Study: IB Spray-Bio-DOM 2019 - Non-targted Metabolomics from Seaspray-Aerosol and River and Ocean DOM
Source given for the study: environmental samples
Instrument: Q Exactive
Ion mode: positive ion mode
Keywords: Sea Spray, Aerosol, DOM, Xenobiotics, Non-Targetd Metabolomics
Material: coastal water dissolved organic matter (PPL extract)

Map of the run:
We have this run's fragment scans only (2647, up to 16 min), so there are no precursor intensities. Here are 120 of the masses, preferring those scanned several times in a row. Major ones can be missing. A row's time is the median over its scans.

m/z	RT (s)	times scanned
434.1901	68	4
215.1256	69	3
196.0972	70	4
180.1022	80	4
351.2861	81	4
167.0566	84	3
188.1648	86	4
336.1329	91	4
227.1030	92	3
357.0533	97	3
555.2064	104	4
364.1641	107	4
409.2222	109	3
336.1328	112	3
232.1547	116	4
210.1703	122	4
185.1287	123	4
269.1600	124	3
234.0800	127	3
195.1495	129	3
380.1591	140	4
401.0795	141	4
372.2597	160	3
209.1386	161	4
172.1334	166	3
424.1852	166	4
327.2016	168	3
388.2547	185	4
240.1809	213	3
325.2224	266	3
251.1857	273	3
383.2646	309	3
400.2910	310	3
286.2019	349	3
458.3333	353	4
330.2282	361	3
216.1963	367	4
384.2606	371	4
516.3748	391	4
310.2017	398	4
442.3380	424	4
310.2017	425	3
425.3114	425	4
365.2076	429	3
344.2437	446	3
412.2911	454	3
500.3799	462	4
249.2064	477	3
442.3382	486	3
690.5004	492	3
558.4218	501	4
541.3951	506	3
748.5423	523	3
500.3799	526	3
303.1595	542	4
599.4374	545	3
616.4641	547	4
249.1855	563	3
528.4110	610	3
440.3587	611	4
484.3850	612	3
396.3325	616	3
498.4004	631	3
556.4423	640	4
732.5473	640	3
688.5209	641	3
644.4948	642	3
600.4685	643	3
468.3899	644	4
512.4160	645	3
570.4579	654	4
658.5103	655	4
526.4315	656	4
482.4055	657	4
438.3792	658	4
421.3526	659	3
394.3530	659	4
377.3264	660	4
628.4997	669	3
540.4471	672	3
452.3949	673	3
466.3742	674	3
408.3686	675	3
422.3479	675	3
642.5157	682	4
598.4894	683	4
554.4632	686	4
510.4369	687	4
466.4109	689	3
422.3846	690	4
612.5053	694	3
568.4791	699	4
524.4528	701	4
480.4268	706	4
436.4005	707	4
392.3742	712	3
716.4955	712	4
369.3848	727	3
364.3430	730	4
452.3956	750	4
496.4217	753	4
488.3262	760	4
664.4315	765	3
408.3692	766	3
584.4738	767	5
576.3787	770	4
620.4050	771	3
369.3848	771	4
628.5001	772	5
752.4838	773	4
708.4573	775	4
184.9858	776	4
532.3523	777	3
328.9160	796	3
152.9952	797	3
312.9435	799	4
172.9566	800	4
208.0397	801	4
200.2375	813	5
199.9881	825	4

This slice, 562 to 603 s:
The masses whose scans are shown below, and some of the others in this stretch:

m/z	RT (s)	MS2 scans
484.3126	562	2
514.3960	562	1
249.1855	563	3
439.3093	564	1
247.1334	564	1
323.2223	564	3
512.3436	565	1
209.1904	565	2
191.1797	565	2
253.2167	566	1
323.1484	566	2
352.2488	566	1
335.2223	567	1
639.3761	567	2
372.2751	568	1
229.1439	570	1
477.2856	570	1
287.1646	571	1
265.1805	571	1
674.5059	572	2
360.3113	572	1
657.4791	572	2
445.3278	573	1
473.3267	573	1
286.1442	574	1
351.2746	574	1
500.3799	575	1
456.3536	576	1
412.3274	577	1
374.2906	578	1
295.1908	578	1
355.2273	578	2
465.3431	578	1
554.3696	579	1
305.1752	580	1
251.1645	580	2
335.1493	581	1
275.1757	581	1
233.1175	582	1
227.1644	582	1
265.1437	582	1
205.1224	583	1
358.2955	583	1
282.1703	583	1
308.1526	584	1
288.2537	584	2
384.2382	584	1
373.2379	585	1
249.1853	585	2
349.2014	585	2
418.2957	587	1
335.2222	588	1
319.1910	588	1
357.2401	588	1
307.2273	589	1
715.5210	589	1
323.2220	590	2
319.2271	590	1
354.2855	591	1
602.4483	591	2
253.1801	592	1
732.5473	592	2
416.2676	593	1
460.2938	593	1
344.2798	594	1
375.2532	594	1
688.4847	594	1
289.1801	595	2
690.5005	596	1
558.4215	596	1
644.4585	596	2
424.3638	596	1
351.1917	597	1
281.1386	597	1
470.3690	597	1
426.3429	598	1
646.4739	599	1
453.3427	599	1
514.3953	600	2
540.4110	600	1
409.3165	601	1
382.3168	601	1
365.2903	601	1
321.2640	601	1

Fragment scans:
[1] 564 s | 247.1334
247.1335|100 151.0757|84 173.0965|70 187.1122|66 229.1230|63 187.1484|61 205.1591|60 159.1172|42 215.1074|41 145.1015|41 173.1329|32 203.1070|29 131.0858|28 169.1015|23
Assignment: Ion formula C15H19O3+; adduct and structure open.
Peak assignments: 247.1335 = C15H19O3+ (precursor); 229.1230 = C15H17O2+; 215.1074 = C14H15O2+; 203.1070 = C13H15O2+; 187.1122 = C13H15O+; 173.1329 = C13H17+; 173.0965 = C12H13O+; 169.1015 = C13H13+; 159.1172 = C12H15+; 151.0757 = C9H11O2+; 145.1015 = C11H13+; 131.0858 = C10H11+

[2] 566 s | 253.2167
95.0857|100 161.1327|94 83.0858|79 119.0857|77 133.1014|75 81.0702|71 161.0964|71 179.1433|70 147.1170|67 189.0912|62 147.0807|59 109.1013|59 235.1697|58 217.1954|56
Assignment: Ion formula C16H29O2+; adduct and structure open.
Peak assignments: 217.1954 = C16H25+; 179.1433 = C12H19O+; 119.0857 = C9H11+; 109.1013 = C8H13+; 95.0857 = C7H11+; 83.0858 = C6H11+; 81.0702 = C6H9+

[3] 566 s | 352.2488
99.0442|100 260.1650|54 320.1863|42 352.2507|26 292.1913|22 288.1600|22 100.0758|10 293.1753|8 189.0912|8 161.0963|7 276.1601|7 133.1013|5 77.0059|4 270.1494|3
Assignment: Likely formula C20H33NO4 ([M+H]+, ion C20H34NO4+).
Peak assignments: 352.2507 = C20H34NO4+ (precursor); 293.1753 = C17H25O4+; 292.1913 = C17H26NO3+; 189.0912 = C12H13O2+; 161.0963 = C11H13O+; 100.0758 = C5H10NO+; 99.0442 = C5H7O2+

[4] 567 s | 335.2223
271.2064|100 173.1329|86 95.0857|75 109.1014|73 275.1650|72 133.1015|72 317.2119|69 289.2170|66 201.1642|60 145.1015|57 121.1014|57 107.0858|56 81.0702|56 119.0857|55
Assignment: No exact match. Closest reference: 7-hydroxy-10-(hydroxymethyl)-4,8,11,15-tetramethylbicyclo[11.2.0]pentadeca-4,8,14-trien-6-one, CC1=CC(=O)C(O)C(C)=CC(CO)C(C)CC2C=C(C)C2CC1 ([M+H-H2O]+ 301.2162), shifted by +34.0055 (+H2O2). That gives C20H31O4+. Treat the relationship as a lead only.
Peak assignments: 317.2119 = C20H29O3+; 289.2170 = C19H29O2+; 275.1650 = C17H23O3+; 201.1642 = C15H21+; 173.1329 = C13H17+; 145.1015 = C11H13+; 121.1014 = C9H13+; 119.0857 = C9H11+; 109.1014 = C8H13+; 107.0858 = C8H11+; 95.0857 = C7H11+; 81.0702 = C6H9+

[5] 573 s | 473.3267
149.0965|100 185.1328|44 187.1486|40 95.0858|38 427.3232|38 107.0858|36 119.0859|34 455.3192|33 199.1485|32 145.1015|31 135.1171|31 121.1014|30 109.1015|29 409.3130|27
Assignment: Likely formula C29H44O5 ([M+H]+, ion C29H45O5+).
Peak assignments: 199.1485 = C15H19+; 187.1486 = C14H19+; 185.1328 = C14H17+; 149.0965 = C10H13O+; 145.1015 = C11H13+; 135.1171 = C10H15+; 121.1014 = C9H13+; 119.0859 = C9H11+; 109.1015 = C8H13+; 107.0858 = C8H11+; 95.0858 = C7H11+

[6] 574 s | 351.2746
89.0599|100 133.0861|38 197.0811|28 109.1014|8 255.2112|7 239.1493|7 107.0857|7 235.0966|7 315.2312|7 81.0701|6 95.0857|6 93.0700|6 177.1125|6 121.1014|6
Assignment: Ion formula probably C18H39O6+. This ion alone may not settle the call.
Peak assignments: 239.1493 = C10H23O6+; 177.1125 = C8H17O4+; 121.1014 = C9H13+; 109.1014 = C8H13+; 107.0857 = C8H11+; 95.0857 = C7H11+; 93.0700 = C7H9+; 89.0599 = C4H9O2+; 81.0701 = C6H9+

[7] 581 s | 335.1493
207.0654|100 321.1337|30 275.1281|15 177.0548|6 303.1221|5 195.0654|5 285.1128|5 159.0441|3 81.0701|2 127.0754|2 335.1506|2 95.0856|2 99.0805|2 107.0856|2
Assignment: C18H22O6, [M+H]+: COC(=O)CCC(C)=CCc1c(O)c2c(c(C)c1OC)COC2=O or an isomer (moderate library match).
Peak assignments: 335.1506 = C18H23O6+ (precursor); 321.1337 = C17H21O6+; 285.1128 = C17H17O4+; 275.1281 = C16H19O4+; 207.0654 = C11H11O4+; 195.0654 = C10H11O4+; 177.0548 = C10H9O3+; 159.0441 = C10H7O2+

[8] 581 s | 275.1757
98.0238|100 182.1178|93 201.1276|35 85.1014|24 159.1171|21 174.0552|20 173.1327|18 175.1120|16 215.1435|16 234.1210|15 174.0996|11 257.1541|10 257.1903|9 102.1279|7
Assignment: Likely formula C16H22N2O2 ([M+H]+, ion C16H23N2O2+).
Possible structures for C16H22N2O2 [M+H]+ (probability): 0.10 N'-(3,3-dimethylbutan-2-yl)-N-phenylbut-2-enediamide, CC(NC(=O)C=CC(=O)Nc1ccccc1)C(C)(C)C; 0.90 not listed
Peak assignments: 215.1435 = C15H19O+; 201.1276 = C14H17O+; 182.1178 = C10H16NO2+; 175.1120 = C12H15O+; 174.0552 = C10H8NO2+; 173.1327 = C13H17+; 159.1171 = C12H15+; 102.1279 = C6H16N+; 98.0238 = C4H4NO2+; 85.1014 = C6H13+

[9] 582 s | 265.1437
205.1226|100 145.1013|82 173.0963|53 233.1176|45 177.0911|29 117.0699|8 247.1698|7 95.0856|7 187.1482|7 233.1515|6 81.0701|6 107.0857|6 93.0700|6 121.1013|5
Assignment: Ion formula C15H21O4+; adduct and structure open.
Peak assignments: 233.1176 = C14H17O3+; 205.1226 = C13H17O2+; 187.1482 = C14H19+; 177.0911 = C11H13O2+; 173.0963 = C12H13O+; 145.1013 = C11H13+; 121.1013 = C9H13+; 117.0699 = C9H9+; 107.0857 = C8H11+; 95.0856 = C7H11+; 93.0700 = C7H9+; 81.0701 = C6H9+

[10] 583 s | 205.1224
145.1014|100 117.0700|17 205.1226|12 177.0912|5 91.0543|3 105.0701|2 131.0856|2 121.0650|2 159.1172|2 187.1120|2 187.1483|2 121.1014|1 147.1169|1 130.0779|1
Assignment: Ion formula C13H17O2+; adduct and structure open.
Peak assignments: 205.1226 = C13H17O2+ (precursor); 177.0912 = C11H13O2+; 145.1014 = C11H13+; 117.0700 = C9H9+

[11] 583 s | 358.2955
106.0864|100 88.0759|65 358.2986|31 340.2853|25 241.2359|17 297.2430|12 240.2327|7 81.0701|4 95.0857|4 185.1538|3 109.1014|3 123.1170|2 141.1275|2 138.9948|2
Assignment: Level 3: related to the [M+H]+ ion of Lauryl diethanolamide, CCCCCCCCCCCC(=O)N(CCO)CCO, with +C4H6O (+70.0419 Da). So [M+H]+ of C20H39NO4. The scaffold is a hypothesis.
Peak assignments: 358.2986 = C20H40NO4+ (precursor); 340.2853 = C20H38NO3+; 297.2430 = C18H33O3+; 141.1275 = C9H17O+; 109.1014 = C8H13+; 106.0864 = C4H12NO2+; 95.0857 = C7H11+; 88.0759 = C4H10NO+; 81.0701 = C6H9+

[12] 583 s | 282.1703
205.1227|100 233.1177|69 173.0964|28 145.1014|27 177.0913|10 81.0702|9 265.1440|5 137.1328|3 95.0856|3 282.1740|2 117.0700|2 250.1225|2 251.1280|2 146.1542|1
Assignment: Ion formula C15H24NO4+; adduct and structure open.
Peak assignments: 265.1440 = C15H21O4+; 233.1177 = C14H17O3+; 205.1227 = C13H17O2+; 177.0913 = C11H13O2+; 173.0964 = C12H13O+; 145.1014 = C11H13+; 81.0702 = C6H9+

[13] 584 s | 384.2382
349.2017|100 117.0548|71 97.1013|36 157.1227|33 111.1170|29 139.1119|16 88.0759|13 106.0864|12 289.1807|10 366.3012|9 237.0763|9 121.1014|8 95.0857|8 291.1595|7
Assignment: Likely formula C20H30O6 ([M+NH4]+, ion C20H34NO6+).
Peak assignments: 349.2017 = C20H29O5+; 291.1595 = C17H23O4+; 289.1807 = C18H25O3+; 157.1227 = C9H17O2+; 139.1119 = C9H15O+; 121.1014 = C9H13+; 117.0548 = C5H9O3+; 111.1170 = C8H15+; 97.1013 = C7H13+; 95.0857 = C7H11+

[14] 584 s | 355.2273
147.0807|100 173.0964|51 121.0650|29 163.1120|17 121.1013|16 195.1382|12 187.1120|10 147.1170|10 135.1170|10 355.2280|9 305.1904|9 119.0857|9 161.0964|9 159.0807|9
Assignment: Ion formula C23H31O3+; adduct and structure open. Likely class: Steroids and steroid derivatives.
Peak assignments: 355.2280 = C23H31O3+ (precursor); 305.1904 = C22H25O+; 195.1382 = C12H19O2+; 187.1120 = C13H15O+; 173.0964 = C12H13O+; 163.1120 = C11H15O+; 161.0964 = C11H13O+; 159.0807 = C11H11O+; 147.1170 = C11H15+; 147.0807 = C10H11O+; 135.1170 = C10H15+; 121.1013 = C9H13+; 121.0650 = C8H9O+; 119.0857 = C9H11+

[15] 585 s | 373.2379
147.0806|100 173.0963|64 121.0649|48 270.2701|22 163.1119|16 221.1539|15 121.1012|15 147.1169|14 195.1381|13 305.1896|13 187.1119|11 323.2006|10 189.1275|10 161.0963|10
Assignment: Ion formula C23H33O4+; adduct and structure open. Likely class: Steroids and steroid derivatives.
Peak assignments: 323.2006 = C22H27O2+; 305.1896 = C22H25O+; 221.1539 = C14H21O2+; 195.1381 = C12H19O2+; 189.1275 = C13H17O+; 187.1119 = C13H15O+; 173.0963 = C12H13O+; 163.1119 = C11H15O+; 161.0963 = C11H13O+; 147.1169 = C11H15+; 147.0806 = C10H11O+; 121.1012 = C9H13+; 121.0649 = C8H9O+

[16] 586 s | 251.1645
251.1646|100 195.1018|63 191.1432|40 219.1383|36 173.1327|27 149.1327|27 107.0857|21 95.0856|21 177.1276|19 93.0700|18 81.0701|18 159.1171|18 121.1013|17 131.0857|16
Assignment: Likely formula C15H22O3 ([M+H]+, ion C15H23O3+).
Peak assignments: 251.1646 = C15H23O3+ (precursor); 219.1383 = C14H19O2+; 195.1018 = C11H15O3+; 191.1432 = C13H19O+; 177.1276 = C12H17O+; 173.1327 = C13H17+; 159.1171 = C12H15+; 149.1327 = C11H17+; 131.0857 = C10H11+; 121.1013 = C9H13+; 107.0857 = C8H11+; 95.0856 = C7H11+; 93.0700 = C7H9+; 81.0701 = C6H9+

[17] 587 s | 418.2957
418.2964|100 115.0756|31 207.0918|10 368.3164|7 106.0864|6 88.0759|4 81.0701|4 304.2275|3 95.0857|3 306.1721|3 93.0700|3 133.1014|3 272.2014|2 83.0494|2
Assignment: Ion formula probably C25H40NO4+.
Peak assignments: 418.2964 = C25H40NO4+ (precursor); 304.2275 = C19H30NO2+; 272.2014 = C18H26NO+; 115.0756 = C6H11O2+; 106.0864 = C4H12NO2+; 95.0857 = C7H11+; 93.0700 = C7H9+; 88.0759 = C4H10NO+; 83.0494 = C5H7O+; 81.0701 = C6H9+

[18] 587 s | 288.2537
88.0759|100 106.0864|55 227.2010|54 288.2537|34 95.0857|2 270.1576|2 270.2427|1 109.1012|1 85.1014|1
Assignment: C16H33NO3, seen as [M+H]+. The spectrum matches Lauryl diethanolamide, CCCCCCCCCCCC(=O)N(CCO)CCO (MSI level 2). The spectrum does not place double bonds or branches.
Peak assignments: 288.2537 = C16H34NO3+ (precursor); 270.2427 = C16H32NO2+; 227.2010 = C14H27O2+; 109.1012 = C8H13+; 106.0864 = C4H12NO2+; 95.0857 = C7H11+; 88.0759 = C4H10NO+; 85.1014 = C6H13+

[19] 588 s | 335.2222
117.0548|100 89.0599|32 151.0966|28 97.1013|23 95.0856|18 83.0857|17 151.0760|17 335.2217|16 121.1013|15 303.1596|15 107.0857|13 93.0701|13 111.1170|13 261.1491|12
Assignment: Ion formula C20H31O4+; adduct and structure open.
Peak assignments: 335.2217 = C20H31O4+ (precursor); 261.1491 = C16H21O3+; 151.0966 = C6H15O4+; 151.0760 = C9H11O2+; 121.1013 = C9H13+; 117.0548 = C5H9O3+; 111.1170 = C8H15+; 107.0857 = C8H11+; 97.1013 = C7H13+; 95.0856 = C7H11+; 93.0701 = C7H9+; 83.0857 = C6H11+

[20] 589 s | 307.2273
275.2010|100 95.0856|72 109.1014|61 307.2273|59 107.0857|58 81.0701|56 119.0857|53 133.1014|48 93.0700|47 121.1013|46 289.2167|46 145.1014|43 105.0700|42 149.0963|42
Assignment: Likely formula C19H30O3 ([M+H]+, ion C19H31O3+).
Peak assignments: 307.2273 = C19H31O3+ (precursor); 289.2167 = C19H29O2+; 275.2010 = C18H27O2+; 149.0963 = C10H13O+; 145.1014 = C11H13+; 121.1013 = C9H13+; 119.0857 = C9H11+; 109.1014 = C8H13+; 107.0857 = C8H11+; 105.0700 = C8H9+; 95.0856 = C7H11+; 93.0700 = C7H9+; 81.0701 = C6H9+

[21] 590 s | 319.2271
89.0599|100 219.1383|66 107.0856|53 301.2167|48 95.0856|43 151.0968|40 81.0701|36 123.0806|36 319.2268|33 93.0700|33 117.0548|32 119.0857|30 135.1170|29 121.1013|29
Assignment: Ion formula C20H31O3+; adduct and structure open.
Peak assignments: 319.2268 = C20H31O3+ (precursor); 301.2167 = C20H29O2+; 219.1383 = C14H19O2+; 135.1170 = C10H15+; 123.0806 = C8H11O+; 121.1013 = C9H13+; 119.0857 = C9H11+; 117.0548 = C5H9O3+; 107.0856 = C8H11+; 95.0856 = C7H11+; 93.0700 = C7H9+; 81.0701 = C6H9+

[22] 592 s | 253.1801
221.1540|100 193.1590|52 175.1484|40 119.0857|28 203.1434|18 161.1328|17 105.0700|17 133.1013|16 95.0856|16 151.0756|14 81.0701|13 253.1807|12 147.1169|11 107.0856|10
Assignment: Ion formula C15H25O3+; adduct and structure open.
Peak assignments: 253.1807 = C15H25O3+ (precursor); 221.1540 = C14H21O2+; 203.1434 = C14H19O+; 193.1590 = C13H21O+; 175.1484 = C13H19+; 161.1328 = C12H17+; 151.0756 = C9H11O2+; 147.1169 = C11H15+; 119.0857 = C9H11+; 107.0856 = C8H11+; 105.0700 = C8H9+; 95.0856 = C7H11+; 81.0701 = C6H9+

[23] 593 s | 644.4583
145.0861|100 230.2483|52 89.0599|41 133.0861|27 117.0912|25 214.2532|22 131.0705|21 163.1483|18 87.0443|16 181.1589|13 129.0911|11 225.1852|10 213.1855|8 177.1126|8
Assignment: Ion formula C31H66NO12+; adduct and structure open.
Peak assignments: 230.2483 = C14H32NO+; 225.1852 = C14H25O2+; 214.2532 = C14H32N+; 213.1855 = C13H25O2+; 181.1589 = C12H21O+; 177.1126 = C8H17O4+; 163.1483 = C12H19+; 145.0861 = C7H13O3+; 131.0705 = C6H11O3+; 129.0911 = C7H13O2+; 117.0912 = C6H13O2+; 89.0599 = C4H9O2+; 87.0443 = C4H7O2+

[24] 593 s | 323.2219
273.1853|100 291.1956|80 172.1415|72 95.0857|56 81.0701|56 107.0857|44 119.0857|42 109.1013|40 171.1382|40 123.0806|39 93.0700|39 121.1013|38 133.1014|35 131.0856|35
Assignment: Ion formula C19H31O4+; adduct and structure open.
Peak assignments: 291.1956 = C18H27O3+; 273.1853 = C18H25O2+; 171.1382 = C10H19O2+; 131.0856 = C10H11+; 123.0806 = C8H11O+; 121.1013 = C9H13+; 119.0857 = C9H11+; 109.1013 = C8H13+; 107.0857 = C8H11+; 95.0857 = C7H11+; 93.0700 = C7H9+; 81.0701 = C6H9+

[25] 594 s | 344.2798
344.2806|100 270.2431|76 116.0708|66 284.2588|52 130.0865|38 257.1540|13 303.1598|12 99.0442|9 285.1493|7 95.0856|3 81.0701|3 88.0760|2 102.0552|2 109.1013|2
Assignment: Ion formula C19H38NO4+; adduct and structure open.
Peak assignments: 344.2806 = C19H38NO4+ (precursor); 284.2588 = C17H34NO2+; 270.2431 = C16H32NO2+; 130.0865 = C6H12NO2+; 116.0708 = C5H10NO2+; 99.0442 = C5H7O2+; 95.0856 = C7H11+; 81.0701 = C6H9+

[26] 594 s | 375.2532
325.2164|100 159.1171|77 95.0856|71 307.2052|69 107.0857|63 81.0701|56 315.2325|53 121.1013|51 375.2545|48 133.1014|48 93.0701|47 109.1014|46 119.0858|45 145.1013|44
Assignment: Ion formula C23H35O4+; adduct and structure open.
Peak assignments: 375.2545 = C23H35O4+ (precursor); 325.2164 = C22H29O2+; 315.2325 = C21H31O2+; 307.2052 = C22H27O+; 159.1171 = C12H15+; 145.1013 = C11H13+; 121.1013 = C9H13+; 119.0858 = C9H11+; 109.1014 = C8H13+; 107.0857 = C8H11+; 95.0856 = C7H11+; 93.0701 = C7H9+; 81.0701 = C6H9+

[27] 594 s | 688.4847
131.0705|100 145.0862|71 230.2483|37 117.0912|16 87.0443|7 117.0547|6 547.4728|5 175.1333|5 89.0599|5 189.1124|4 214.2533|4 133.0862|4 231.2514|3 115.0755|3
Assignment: Ion formula C33H70NO13+; adduct and structure open.
Peak assignments: 230.2483 = C14H32NO+; 189.1124 = C9H17O4+; 175.1333 = C9H19O3+; 145.0862 = C7H13O3+; 131.0705 = C6H11O3+; 117.0912 = C6H13O2+; 117.0547 = C5H9O3+; 89.0599 = C4H9O2+; 87.0443 = C4H7O2+

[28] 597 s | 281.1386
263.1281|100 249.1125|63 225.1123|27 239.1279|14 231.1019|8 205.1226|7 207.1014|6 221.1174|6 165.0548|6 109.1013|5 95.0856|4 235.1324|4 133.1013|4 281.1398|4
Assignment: Likely formula C15H20O5 ([M+H]+, ion C15H21O5+).
Peak assignments: 281.1398 = C15H21O5+ (precursor); 263.1281 = C15H19O4+; 249.1125 = C14H17O4+; 239.1279 = C13H19O4+; 231.1019 = C14H15O3+; 225.1123 = C12H17O4+; 221.1174 = C13H17O3+; 207.1014 = C12H15O3+; 205.1226 = C13H17O2+; 165.0548 = C9H9O3+; 109.1013 = C8H13+

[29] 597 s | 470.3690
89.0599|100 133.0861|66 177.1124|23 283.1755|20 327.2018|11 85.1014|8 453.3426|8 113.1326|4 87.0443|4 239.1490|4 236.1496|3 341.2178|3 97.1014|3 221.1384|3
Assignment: Tentatively CCCCCCCCCOCCOCCOCCOCCOCCOCCOCCO (C23H48O8, [M+NH4]+). Likely class: Organooxygen compounds.
Possible structures for C23H48O8 [M+NH4]+ (probability): 0.61 CCCCCCCCCOCCOCCOCCOCCOCCOCCOCCO; 0.39 not listed
Peak assignments: 453.3426 = C23H49O8+; 327.2018 = C14H31O8+; 283.1755 = C12H27O7+; 177.1124 = C8H17O4+; 113.1326 = C8H17+; 89.0599 = C4H9O2+; 87.0443 = C4H7O2+; 85.1014 = C6H13+

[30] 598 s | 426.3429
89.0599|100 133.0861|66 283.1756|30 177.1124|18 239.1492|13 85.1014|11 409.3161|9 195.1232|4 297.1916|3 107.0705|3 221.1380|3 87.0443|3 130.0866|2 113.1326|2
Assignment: Tentatively CCCCCCCCCOCCOCCOCCOCCOCCOCCO (C21H44O7, [M+NH4]+). Likely class: Organooxygen compounds.
Possible structures for C21H44O7 [M+NH4]+ (probability): 0.64 CCCCCCCCCOCCOCCOCCOCCOCCOCCO; 0.36 not listed
Peak assignments: 409.3161 = C21H45O7+; 283.1756 = C12H27O7+; 239.1492 = C10H23O6+; 177.1124 = C8H17O4+; 89.0599 = C4H9O2+; 85.1014 = C6H13+

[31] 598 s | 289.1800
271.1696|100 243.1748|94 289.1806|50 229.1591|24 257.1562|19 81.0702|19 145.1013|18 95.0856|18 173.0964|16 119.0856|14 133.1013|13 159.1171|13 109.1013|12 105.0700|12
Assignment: Ion formula C18H25O3+; adduct and structure open.
Peak assignments: 289.1806 = C18H25O3+ (precursor); 271.1696 = C18H23O2+; 243.1748 = C17H23O+; 229.1591 = C16H21O+; 173.0964 = C12H13O+; 159.1171 = C12H15+; 145.1013 = C11H13+; 119.0856 = C9H11+; 109.1013 = C8H13+; 105.0700 = C8H9+; 95.0856 = C7H11+; 81.0702 = C6H9+

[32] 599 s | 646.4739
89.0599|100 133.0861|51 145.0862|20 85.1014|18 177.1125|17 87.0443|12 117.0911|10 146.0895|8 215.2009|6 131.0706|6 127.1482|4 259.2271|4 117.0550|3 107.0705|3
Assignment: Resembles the [M+NH4]+ spectrum of Polidocanol (CCCCCCCCCCCCOCCOCCOCCOCCOCCOCCOCCOCCOCCO, m/z 600.4681); the precursor differs by +CH2O2. So [M+NH4]+ of C31H64O12. The formula is firmer than the structure.
Peak assignments: 259.2271 = C15H31O3+; 215.2009 = C13H27O2+; 177.1125 = C8H17O4+; 131.0706 = C6H11O3+; 127.1482 = C9H19+; 117.0911 = C6H13O2+; 107.0705 = C4H11O3+; 89.0599 = C4H9O2+; 87.0443 = C4H7O2+; 85.1014 = C6H13+

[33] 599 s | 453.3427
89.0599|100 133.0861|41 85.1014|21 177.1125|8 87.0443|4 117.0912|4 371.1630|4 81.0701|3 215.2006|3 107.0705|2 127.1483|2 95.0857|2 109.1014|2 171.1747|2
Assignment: Comes out with scan 29, and the two masses fit one molecule, C23H48O8, as [M+NH4]+ there and [M+H]+ here. The ion is then C23H49O8+.
Peak assignments: 215.2006 = C13H27O2+; 177.1125 = C8H17O4+; 127.1483 = C9H19+; 117.0912 = C6H13O2+; 89.0599 = C4H9O2+; 87.0443 = C4H7O2+; 85.1014 = C6H13+

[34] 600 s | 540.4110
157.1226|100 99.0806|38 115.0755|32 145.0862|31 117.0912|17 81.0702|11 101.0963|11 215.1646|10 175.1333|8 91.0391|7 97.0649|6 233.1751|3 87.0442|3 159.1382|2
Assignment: Likely formula C27H54O9 ([M+NH4]+, ion C27H58NO9+).
Possible structures for C27H54O9 [M+NH4]+ (probability): 0.10 C=CCOCC(C)OCC(C)OCC(C)OCC(C)OCC(C)OCC(C)OCC(C)OCC(C)O (in silico); 0.08 CCC(C)(C)C(=O)OCCCOCCCOCCCOCCCOCCCOCCCOCCCO; 0.82 not listed
Peak assignments: 215.1646 = C12H23O3+; 175.1333 = C9H19O3+; 157.1226 = C9H17O2+; 145.0862 = C7H13O3+; 117.0912 = C6H13O2+; 115.0755 = C6H11O2+; 101.0963 = C6H13O+; 99.0806 = C6H11O+; 97.0649 = C6H9O+; 91.0391 = C3H7O3+; 81.0702 = C6H9+

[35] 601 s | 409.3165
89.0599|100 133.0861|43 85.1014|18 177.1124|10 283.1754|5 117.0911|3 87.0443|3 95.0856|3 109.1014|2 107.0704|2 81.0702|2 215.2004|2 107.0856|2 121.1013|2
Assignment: Comes out with scan 30, and together they fit one molecule, C21H44O7, as [M+NH4]+ there and [M+H]+ here. The ion is then C21H45O7+.
Possible structures for C21H44O7 [M+H]+ (probability): 0.49 CCCCCCCCCOCCOCCOCCOCCOCCOCCO; 0.51 not listed
Peak assignments: 283.1754 = C12H27O7+; 177.1124 = C8H17O4+; 89.0599 = C4H9O2+; 85.1014 = C6H13+

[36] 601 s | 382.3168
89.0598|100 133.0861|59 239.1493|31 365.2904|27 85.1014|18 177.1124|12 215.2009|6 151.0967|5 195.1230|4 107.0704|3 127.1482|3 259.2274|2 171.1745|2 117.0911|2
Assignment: Likely formula C19H40O6 ([M+NH4]+, ion C19H44NO6+). Likely class: Organooxygen compounds.
Peak assignments: 365.2904 = C19H41O6+; 239.1493 = C10H23O6+; 177.1124 = C8H17O4+; 151.0967 = C6H15O4+; 89.0598 = C4H9O2+; 85.1014 = C6H13+

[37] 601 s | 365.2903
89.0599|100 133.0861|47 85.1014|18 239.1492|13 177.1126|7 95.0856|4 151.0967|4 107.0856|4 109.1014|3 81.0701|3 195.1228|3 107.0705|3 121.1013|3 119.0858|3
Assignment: Comes out with scan 36, and the two masses fit one molecule, C19H40O6, as [M+NH4]+ there and [M+H]+ here. The ion is then C19H41O6+.
Possible structures for C19H40O6 [M+H]+ (probability): 0.44 3,6,9,12,15-Pentaoxatetracosan-1-ol, CCCCCCCCCOCCOCCOCCOCCOCCO; 0.06 CCCCCC(C)CCOCCOCCOCCOCCOCCO; 0.04 CCCCCCC(C)COCCOCCOCCOCCOCCO; 0.04 CC(C)CCCCCCOCCOCCOCCOCCOCCO; 0.03 CCC(C)CCCCCOCCOCCOCCOCCOCCO; 0.39 not listed
Peak assignments: 239.1492 = C10H23O6+; 177.1126 = C8H17O4+; 151.0967 = C6H15O4+; 95.0856 = C7H11+; 89.0599 = C4H9O2+; 85.1014 = C6H13+

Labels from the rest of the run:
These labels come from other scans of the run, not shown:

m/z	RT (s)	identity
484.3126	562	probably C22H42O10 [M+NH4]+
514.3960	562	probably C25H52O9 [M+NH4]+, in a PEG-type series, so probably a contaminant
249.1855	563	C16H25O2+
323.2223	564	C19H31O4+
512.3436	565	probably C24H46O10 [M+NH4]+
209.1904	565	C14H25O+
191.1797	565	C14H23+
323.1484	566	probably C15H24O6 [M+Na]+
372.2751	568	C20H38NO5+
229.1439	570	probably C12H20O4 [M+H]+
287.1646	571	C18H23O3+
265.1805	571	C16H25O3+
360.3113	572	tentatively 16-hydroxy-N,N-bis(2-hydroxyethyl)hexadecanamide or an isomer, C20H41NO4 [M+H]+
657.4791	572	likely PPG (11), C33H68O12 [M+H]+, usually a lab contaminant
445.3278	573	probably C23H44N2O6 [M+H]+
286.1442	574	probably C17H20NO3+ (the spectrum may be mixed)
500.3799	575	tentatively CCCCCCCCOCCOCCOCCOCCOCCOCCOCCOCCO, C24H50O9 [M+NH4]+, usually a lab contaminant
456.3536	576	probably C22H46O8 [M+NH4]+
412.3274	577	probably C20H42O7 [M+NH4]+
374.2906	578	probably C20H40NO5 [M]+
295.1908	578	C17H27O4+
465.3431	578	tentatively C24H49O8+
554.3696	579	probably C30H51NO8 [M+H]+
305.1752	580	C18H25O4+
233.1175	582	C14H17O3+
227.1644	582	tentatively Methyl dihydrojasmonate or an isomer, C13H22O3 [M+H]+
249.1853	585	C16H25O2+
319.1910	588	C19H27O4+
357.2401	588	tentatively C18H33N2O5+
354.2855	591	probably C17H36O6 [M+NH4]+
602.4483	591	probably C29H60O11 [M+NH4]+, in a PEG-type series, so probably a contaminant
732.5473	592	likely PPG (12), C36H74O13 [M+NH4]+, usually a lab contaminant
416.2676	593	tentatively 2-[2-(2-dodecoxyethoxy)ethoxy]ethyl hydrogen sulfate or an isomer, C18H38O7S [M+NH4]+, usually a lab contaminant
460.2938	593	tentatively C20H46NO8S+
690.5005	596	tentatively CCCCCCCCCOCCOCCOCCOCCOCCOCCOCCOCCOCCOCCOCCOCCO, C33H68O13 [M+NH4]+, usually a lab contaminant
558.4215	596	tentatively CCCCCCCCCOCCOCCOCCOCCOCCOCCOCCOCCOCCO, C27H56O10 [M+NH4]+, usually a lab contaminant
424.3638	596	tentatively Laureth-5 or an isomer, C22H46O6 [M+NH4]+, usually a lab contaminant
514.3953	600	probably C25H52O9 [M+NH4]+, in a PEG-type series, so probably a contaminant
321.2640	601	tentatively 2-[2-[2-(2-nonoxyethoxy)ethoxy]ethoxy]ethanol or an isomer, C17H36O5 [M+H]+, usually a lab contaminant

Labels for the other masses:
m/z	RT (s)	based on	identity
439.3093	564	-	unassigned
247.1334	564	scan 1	C15H19O3+
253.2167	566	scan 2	C16H29O2+
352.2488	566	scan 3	probably C20H33NO4 [M+H]+
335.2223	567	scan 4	C20H31O4+
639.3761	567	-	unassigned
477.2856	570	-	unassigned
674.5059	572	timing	probably [M+NH4]+ of the molecule that gives 657.4791 (likely PPG (11)), usually a lab contaminant
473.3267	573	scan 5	probably C29H44O5 [M+H]+
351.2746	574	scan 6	tentatively C18H39O6+
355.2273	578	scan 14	C23H31O3+
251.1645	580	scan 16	probably C15H22O3 [M+H]+
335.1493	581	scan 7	tentatively COC(=O)CCC(C)=CCc1c(O)c2c(c(C)c1OC)COC2=O or an isomer, C18H22O6 [M+H]+
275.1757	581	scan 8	probably C16H22N2O2 [M+H]+
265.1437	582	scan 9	C15H21O4+
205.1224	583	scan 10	C13H17O2+
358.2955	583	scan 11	probably C20H39NO4 [M+H]+
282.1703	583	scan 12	C15H24NO4+
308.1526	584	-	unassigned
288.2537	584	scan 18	putatively Lauryl diethanolamide or an isomer, C16H33NO3 [M+H]+, usually a lab contaminant
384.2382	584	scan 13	probably C20H30O6 [M+NH4]+
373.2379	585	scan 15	C23H33O4+
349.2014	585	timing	probably [M+H-H2O]+ of the molecule that gives 384.2382 (C20H30O6)
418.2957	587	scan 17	tentatively C25H40NO4+
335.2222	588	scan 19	C20H31O4+
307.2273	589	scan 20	probably C19H30O3 [M+H]+
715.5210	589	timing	probably [M+H]+ of the molecule that gives 732.5473 (likely PPG (12)), usually a lab contaminant
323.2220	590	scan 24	C19H31O4+
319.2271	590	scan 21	C20H31O3+
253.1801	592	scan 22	C15H25O3+
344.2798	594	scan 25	C19H38NO4+
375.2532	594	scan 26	C23H35O4+
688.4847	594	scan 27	C33H70NO13+
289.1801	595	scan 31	C18H25O3+
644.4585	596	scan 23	C31H66NO12+
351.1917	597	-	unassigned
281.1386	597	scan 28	probably C15H20O5 [M+H]+
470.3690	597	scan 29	tentatively CCCCCCCCCOCCOCCOCCOCCOCCOCCOCCO, C23H48O8 [M+NH4]+, usually a lab contaminant
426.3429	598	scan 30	tentatively CCCCCCCCCOCCOCCOCCOCCOCCOCCO, C21H44O7 [M+NH4]+, usually a lab contaminant
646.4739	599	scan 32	probably C31H64O12 [M+NH4]+, in a PEG-type series, so probably a contaminant
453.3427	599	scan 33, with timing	probably [M+H]+ of the molecule that gives 470.3690 (tentatively CCCCCCCCCOCCOCCOCCOCCOCCOCCOCCO), usually a lab contaminant
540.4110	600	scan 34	probably C27H54O9 [M+NH4]+
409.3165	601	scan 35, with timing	probably [M+H]+ of the molecule that gives 426.3429 (tentatively CCCCCCCCCOCCOCCOCCOCCOCCOCCO), usually a lab contaminant
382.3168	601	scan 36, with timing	probably [M+NH4]+ of the molecule that gives 365.2903 (C19H40O6), in a PEG-type series, so probably a contaminant
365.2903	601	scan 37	probably C19H40O6 [M+H]+, in a PEG-type series, so probably a contaminant

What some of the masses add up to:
- At 572 s, 2 masses probably come from one molecule, likely PPG (11) (C33H68O12), usually a lab contaminant: 657.4791 [M+H]+ and 674.5059 [M+NH4]+.
- At 584 s, 2 masses probably come from one molecule, C20H30O6: 384.2382 [M+NH4]+ and 349.2014 [M+H-H2O]+.
- At 592 s, 2 masses probably come from one molecule, likely PPG (12) (C36H74O13), usually a lab contaminant: 732.5473 [M+NH4]+ and 715.5210 [M+H]+.
- At 597 s, 2 masses probably come from one molecule, tentatively CCCCCCCCCOCCOCCOCCOCCOCCOCCOCCO (C23H48O8), usually a lab contaminant: 470.3690 [M+NH4]+ and 453.3427 [M+H]+.
- At 598 s, 2 masses probably come from one molecule, tentatively CCCCCCCCCOCCOCCOCCOCCOCCOCCO (C21H44O7), usually a lab contaminant: 426.3429 [M+NH4]+ and 409.3165 [M+H]+.
- At 601 s, 2 masses probably come from one molecule, C19H40O6, in a PEG-type series, so probably a contaminant: 365.2903 [M+H]+ and 382.3168 [M+NH4]+.